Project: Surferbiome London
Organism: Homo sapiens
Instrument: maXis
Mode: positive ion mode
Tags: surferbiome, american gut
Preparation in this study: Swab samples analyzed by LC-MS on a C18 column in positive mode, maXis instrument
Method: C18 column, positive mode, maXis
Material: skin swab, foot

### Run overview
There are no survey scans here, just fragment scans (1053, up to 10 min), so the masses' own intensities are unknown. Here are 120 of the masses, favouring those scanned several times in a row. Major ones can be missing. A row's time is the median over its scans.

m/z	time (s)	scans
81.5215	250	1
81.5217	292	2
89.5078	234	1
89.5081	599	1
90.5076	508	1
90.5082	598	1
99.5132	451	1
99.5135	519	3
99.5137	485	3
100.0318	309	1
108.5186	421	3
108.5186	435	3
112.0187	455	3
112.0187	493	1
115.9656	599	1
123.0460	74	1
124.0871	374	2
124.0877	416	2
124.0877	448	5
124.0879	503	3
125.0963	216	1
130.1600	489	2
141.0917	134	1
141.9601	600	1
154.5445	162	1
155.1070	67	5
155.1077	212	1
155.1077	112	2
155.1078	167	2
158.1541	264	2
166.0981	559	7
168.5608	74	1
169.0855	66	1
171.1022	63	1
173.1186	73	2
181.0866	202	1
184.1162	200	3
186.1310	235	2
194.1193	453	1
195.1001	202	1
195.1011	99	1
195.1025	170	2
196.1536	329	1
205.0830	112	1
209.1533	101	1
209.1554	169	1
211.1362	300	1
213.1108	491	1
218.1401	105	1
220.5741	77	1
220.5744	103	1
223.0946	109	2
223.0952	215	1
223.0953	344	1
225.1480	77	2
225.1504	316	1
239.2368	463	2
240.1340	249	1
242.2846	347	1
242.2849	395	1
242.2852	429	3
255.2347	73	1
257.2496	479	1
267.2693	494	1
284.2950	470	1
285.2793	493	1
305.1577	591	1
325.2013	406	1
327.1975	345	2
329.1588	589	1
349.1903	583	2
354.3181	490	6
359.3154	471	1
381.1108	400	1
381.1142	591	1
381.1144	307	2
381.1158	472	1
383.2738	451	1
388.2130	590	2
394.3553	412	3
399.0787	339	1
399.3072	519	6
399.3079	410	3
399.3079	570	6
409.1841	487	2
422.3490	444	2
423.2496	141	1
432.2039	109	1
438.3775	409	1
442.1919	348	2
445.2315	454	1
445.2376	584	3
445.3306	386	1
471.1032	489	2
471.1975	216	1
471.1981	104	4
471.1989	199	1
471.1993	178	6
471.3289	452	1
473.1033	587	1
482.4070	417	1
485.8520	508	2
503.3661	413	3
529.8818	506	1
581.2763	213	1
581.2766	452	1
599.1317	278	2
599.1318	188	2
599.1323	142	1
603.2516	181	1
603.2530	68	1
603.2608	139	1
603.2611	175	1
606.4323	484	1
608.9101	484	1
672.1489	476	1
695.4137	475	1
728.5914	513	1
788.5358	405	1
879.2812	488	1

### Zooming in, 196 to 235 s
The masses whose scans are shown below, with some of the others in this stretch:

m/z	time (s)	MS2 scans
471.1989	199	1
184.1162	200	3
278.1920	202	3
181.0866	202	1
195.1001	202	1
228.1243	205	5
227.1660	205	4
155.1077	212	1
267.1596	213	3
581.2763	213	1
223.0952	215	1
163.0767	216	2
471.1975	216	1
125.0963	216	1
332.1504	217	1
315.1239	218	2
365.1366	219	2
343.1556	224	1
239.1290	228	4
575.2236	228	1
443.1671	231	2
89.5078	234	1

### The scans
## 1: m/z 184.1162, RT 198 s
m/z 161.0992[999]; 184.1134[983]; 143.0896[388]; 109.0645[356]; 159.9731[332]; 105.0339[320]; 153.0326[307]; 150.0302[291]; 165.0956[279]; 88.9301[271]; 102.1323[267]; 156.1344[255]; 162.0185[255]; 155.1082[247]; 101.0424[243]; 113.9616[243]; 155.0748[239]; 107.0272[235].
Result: Formula: undetermined. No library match.

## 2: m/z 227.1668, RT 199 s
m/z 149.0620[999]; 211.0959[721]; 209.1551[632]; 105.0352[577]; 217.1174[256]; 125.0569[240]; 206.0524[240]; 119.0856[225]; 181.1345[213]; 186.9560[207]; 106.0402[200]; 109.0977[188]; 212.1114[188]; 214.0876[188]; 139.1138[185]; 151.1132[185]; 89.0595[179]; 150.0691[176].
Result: Neutral losses: H2O to 209.1551. Formula: undetermined. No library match.

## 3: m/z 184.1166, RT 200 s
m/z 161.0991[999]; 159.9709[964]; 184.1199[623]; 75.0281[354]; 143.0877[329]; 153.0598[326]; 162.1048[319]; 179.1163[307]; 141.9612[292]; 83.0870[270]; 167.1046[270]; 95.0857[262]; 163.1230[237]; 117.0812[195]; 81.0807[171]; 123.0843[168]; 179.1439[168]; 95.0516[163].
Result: Low-mass fragments fit 95.0857 C7H11+. Formula: undetermined. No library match.

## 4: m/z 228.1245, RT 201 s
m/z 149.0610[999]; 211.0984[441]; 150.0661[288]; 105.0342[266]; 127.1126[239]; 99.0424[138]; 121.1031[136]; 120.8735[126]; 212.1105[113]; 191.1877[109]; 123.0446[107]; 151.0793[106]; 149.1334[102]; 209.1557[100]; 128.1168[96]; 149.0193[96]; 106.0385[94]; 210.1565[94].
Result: Tentative composition C11H18NO4+. A better scan would help confirm this.

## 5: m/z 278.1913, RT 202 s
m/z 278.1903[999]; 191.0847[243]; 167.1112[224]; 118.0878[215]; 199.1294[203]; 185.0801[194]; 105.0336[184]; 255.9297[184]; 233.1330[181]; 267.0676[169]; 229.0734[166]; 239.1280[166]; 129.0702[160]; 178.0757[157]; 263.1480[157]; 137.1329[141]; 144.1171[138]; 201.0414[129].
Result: Tentative composition C20H24N+. Some main peaks are unassigned, so the spectrum may be mixed.

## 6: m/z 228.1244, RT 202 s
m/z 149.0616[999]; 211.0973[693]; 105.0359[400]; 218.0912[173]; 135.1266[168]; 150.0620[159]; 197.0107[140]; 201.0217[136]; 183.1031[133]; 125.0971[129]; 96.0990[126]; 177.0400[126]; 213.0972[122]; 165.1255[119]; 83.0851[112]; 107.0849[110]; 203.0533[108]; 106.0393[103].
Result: Tentative composition C11H18NO4+. A better scan would help confirm this. Some main peaks are unassigned, so the spectrum may be mixed.

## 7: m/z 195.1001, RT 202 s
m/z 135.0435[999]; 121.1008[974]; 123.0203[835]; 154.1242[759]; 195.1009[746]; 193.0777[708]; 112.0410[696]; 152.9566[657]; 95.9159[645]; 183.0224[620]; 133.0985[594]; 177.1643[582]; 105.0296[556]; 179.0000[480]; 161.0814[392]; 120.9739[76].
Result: Tentative composition C9H16NaO3+. Another ion of the same compound would help confirm this. Some main peaks are unassigned, so the spectrum may be mixed.

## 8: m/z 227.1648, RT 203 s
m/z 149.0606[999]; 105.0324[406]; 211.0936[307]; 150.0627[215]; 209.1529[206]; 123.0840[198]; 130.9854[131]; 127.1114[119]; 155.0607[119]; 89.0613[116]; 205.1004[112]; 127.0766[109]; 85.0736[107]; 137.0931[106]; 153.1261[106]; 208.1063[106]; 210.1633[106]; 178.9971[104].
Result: Tentative composition C13H23O3+. Some main peaks are unassigned, so the spectrum may be mixed.

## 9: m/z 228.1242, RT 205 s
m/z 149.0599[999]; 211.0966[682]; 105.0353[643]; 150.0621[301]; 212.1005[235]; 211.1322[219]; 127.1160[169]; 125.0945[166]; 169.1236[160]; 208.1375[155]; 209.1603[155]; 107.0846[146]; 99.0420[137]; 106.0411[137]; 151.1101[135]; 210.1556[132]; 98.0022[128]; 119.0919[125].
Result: The ion is C11H18NO4+. A better scan would help confirm this. Some main peaks are unassigned, so the spectrum may be mixed.

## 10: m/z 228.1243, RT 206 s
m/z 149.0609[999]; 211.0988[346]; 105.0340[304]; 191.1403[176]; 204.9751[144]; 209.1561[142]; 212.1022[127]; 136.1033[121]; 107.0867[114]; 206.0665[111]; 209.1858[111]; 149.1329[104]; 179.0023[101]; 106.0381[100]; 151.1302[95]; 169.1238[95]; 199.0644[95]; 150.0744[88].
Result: The ion is C11H18NO4+. A better scan would help confirm this.

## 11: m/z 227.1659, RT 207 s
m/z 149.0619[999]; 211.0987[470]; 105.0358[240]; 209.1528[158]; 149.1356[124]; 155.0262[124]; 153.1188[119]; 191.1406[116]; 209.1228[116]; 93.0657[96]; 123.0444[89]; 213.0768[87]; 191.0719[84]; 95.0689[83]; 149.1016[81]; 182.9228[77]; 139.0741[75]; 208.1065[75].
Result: Tentative composition C13H23O3+. A better scan would help confirm this. Some main peaks are unassigned, so the spectrum may be mixed.

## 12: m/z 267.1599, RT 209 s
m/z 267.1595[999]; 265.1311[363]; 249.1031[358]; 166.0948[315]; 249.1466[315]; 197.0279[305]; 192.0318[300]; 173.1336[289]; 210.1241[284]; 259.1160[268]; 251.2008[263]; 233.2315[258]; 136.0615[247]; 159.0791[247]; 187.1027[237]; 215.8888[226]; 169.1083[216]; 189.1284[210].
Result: Tentative composition C15H23O4+. A better scan would help confirm this. Some main peaks are unassigned, so the spectrum may be mixed.

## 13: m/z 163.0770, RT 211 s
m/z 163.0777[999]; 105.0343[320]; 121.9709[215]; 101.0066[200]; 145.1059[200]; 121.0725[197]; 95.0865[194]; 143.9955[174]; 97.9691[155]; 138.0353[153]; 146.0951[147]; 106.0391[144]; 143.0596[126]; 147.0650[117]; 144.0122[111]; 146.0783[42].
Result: Formula: undetermined. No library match.

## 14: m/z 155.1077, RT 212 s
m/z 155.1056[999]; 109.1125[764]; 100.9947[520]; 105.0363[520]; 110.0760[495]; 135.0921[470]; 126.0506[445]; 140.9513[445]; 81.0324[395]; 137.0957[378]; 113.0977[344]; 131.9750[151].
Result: Tentative composition C9H15O2+. A better scan would help confirm this. Some main peaks are unassigned, so the spectrum may be mixed.

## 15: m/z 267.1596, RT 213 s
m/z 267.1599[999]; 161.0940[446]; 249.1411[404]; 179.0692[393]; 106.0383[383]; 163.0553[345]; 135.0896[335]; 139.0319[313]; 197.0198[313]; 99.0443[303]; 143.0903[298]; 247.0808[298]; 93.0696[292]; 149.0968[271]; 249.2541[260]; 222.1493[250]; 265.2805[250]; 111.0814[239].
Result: Tentative composition C15H23O4+. Some main peaks are unassigned, so the spectrum may be mixed.

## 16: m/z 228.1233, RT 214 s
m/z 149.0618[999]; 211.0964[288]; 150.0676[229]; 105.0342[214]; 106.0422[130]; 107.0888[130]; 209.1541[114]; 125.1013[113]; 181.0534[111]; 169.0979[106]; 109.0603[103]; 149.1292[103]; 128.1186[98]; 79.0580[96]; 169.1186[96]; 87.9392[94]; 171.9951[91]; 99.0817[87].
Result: Tentative composition C11H18NO4+. Some main peaks are unassigned, so the spectrum may be mixed.

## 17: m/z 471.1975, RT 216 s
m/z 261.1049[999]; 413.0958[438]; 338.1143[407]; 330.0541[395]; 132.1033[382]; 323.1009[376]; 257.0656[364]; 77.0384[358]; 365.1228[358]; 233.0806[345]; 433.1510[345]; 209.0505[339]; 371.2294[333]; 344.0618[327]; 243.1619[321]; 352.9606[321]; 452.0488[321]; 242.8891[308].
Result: Tentative composition C24H32NaO8+. A better scan would help confirm this. Some main peaks are unassigned, so the spectrum may be mixed.

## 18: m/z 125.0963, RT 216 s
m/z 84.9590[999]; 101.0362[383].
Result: Tentative composition C8H13O+. Another ion of the same compound would help confirm this.

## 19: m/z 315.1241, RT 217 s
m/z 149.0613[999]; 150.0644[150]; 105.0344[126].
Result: The ion is C18H19O5+. A better scan would help confirm this. Some main peaks are unassigned, so the spectrum may be mixed.

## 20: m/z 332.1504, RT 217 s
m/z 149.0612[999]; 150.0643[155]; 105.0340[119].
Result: Tentative composition C18H22NO5+. A better scan would help confirm this. Some main peaks are unassigned, so the spectrum may be mixed.

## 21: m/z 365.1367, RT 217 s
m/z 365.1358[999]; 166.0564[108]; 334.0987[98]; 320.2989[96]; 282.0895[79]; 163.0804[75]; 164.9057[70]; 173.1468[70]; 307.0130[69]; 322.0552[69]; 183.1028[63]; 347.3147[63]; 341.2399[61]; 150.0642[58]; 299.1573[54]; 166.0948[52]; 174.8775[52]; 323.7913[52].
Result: Tentative composition C20H22NaO5+. A better scan would help confirm this.

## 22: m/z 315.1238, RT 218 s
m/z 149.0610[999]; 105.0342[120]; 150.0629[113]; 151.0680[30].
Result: The ion is C18H19O5+. A better scan would help confirm this.

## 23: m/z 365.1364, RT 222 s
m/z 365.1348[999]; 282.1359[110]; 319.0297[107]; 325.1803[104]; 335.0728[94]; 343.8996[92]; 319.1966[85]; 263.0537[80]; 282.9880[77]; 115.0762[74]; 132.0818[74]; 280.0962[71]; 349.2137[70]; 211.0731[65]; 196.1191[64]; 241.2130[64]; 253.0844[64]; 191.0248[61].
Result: Tentative composition C20H22NaO5+. A better scan would help confirm this.

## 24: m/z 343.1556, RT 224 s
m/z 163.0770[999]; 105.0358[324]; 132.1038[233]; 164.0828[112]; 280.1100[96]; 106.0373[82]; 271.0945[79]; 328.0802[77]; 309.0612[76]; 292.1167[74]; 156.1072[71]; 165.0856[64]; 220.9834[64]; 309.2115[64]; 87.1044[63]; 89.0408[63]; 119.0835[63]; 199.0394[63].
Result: Tentative composition C20H23O5+. Some main peaks are unassigned, so the spectrum may be mixed.

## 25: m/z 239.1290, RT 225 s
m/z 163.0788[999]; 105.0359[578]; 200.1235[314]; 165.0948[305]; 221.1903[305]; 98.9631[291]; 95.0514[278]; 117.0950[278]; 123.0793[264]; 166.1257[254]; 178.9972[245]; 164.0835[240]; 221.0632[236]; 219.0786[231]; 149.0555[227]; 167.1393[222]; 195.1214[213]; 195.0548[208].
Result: Tentative composition C13H19O4+. A better scan would help confirm this. Some main peaks are unassigned, so the spectrum may be mixed.

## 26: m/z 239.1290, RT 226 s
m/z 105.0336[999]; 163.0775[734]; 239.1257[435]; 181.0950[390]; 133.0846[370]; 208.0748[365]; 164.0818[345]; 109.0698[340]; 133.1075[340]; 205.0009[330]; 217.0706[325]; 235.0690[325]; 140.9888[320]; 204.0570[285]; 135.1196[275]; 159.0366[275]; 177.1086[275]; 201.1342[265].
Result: Tentative composition C13H19O4+. A better scan would help confirm this. Some main peaks are unassigned, so the spectrum may be mixed.

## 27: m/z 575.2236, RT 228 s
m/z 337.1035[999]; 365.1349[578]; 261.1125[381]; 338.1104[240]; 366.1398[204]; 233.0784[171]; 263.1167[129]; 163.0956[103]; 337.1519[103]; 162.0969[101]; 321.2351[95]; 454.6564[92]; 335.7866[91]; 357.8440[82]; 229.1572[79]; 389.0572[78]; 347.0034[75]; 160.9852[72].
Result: Tentative composition C31H36NaO9+. A better scan would help confirm this.
Assigned peaks: 338.1104 = C18H19NaO5+• | 337.1035 = C18H18NaO5+ | 261.1125 = C15H17O4+ | 229.1572 = C16H21O+ | 163.0956 = C7H15O4+

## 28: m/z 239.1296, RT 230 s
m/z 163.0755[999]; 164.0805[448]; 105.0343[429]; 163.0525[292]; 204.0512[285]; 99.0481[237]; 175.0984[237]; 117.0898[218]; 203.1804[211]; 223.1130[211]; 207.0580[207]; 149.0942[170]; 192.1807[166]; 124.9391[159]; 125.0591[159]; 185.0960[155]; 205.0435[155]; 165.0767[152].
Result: Tentative composition C13H19O4+. A better scan would help confirm this. Some main peaks are unassigned, so the spectrum may be mixed.

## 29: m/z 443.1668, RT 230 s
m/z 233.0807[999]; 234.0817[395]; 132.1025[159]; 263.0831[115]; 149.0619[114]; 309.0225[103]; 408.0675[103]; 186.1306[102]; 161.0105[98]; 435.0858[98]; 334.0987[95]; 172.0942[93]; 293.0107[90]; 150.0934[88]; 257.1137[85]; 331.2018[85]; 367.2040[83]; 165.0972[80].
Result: Tentative composition C22H28NaO8+. A better scan would help confirm this.
Assigned peaks: 257.1137 = C14H18NaO3+ | 233.0807 = C13H13O4+

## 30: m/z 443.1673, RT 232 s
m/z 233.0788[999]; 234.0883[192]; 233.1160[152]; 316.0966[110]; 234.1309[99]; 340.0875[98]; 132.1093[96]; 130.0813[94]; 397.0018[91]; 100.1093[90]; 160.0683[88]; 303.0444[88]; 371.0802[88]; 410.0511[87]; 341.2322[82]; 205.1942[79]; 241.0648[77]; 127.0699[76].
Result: Tentative composition C22H28NaO8+.
Assigned peaks: 303.0444 = C13H12NaO7+ | 234.0883 = C13H14O4+• | 233.1160 = C14H17O3+ | 205.1942 = C15H25+

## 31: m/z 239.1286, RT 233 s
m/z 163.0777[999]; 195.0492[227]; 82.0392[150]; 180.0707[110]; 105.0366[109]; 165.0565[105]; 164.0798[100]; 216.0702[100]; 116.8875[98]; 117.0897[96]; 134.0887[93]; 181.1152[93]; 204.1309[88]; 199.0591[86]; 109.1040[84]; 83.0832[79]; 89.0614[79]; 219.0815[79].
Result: Tentative composition C13H19O4+. Some main peaks are unassigned, so the spectrum may be mixed.

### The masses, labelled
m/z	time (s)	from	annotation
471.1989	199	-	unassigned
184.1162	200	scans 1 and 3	unassigned
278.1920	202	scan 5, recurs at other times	tentatively C20H24N+ (the spectrum may be mixed) (perhaps background, or a peak's tail)
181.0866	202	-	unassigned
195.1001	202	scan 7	tentatively C9H16NaO3+ (the spectrum may be mixed)
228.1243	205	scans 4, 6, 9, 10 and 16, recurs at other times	tentatively C11H18NO4+ (perhaps background, or a peak's tail)
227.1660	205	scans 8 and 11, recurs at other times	tentatively C13H23O3+ (the spectrum may be mixed) (perhaps background, or a peak's tail)
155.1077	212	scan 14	tentatively C9H15O2+ (the spectrum may be mixed)
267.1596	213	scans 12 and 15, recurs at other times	tentatively C15H23O4+ (the spectrum may be mixed) (perhaps background, or a peak's tail)
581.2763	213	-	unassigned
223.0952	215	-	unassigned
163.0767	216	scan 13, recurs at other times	unassigned (perhaps background, or a peak's tail)
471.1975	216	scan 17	tentatively C24H32NaO8+ (the spectrum may be mixed)
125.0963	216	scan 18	tentatively C8H13O+
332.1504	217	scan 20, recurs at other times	tentatively C18H22NO5+ (the spectrum may be mixed) (perhaps background, or a peak's tail)
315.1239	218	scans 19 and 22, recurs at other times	probably C18H19O5+ (the spectrum may be mixed) (perhaps background, or a peak's tail)
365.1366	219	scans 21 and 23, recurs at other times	tentatively C20H22NaO5+ (perhaps background, or a peak's tail)
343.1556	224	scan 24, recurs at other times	tentatively C20H23O5+ (the spectrum may be mixed) (perhaps background, or a peak's tail)
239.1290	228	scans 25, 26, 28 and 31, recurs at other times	tentatively C13H19O4+ (the spectrum may be mixed) (perhaps background, or a peak's tail)
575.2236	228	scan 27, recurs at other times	tentatively C31H36NaO9+ (perhaps background, or a peak's tail)
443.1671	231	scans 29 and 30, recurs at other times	tentatively C22H28NaO8+ (perhaps background, or a peak's tail)
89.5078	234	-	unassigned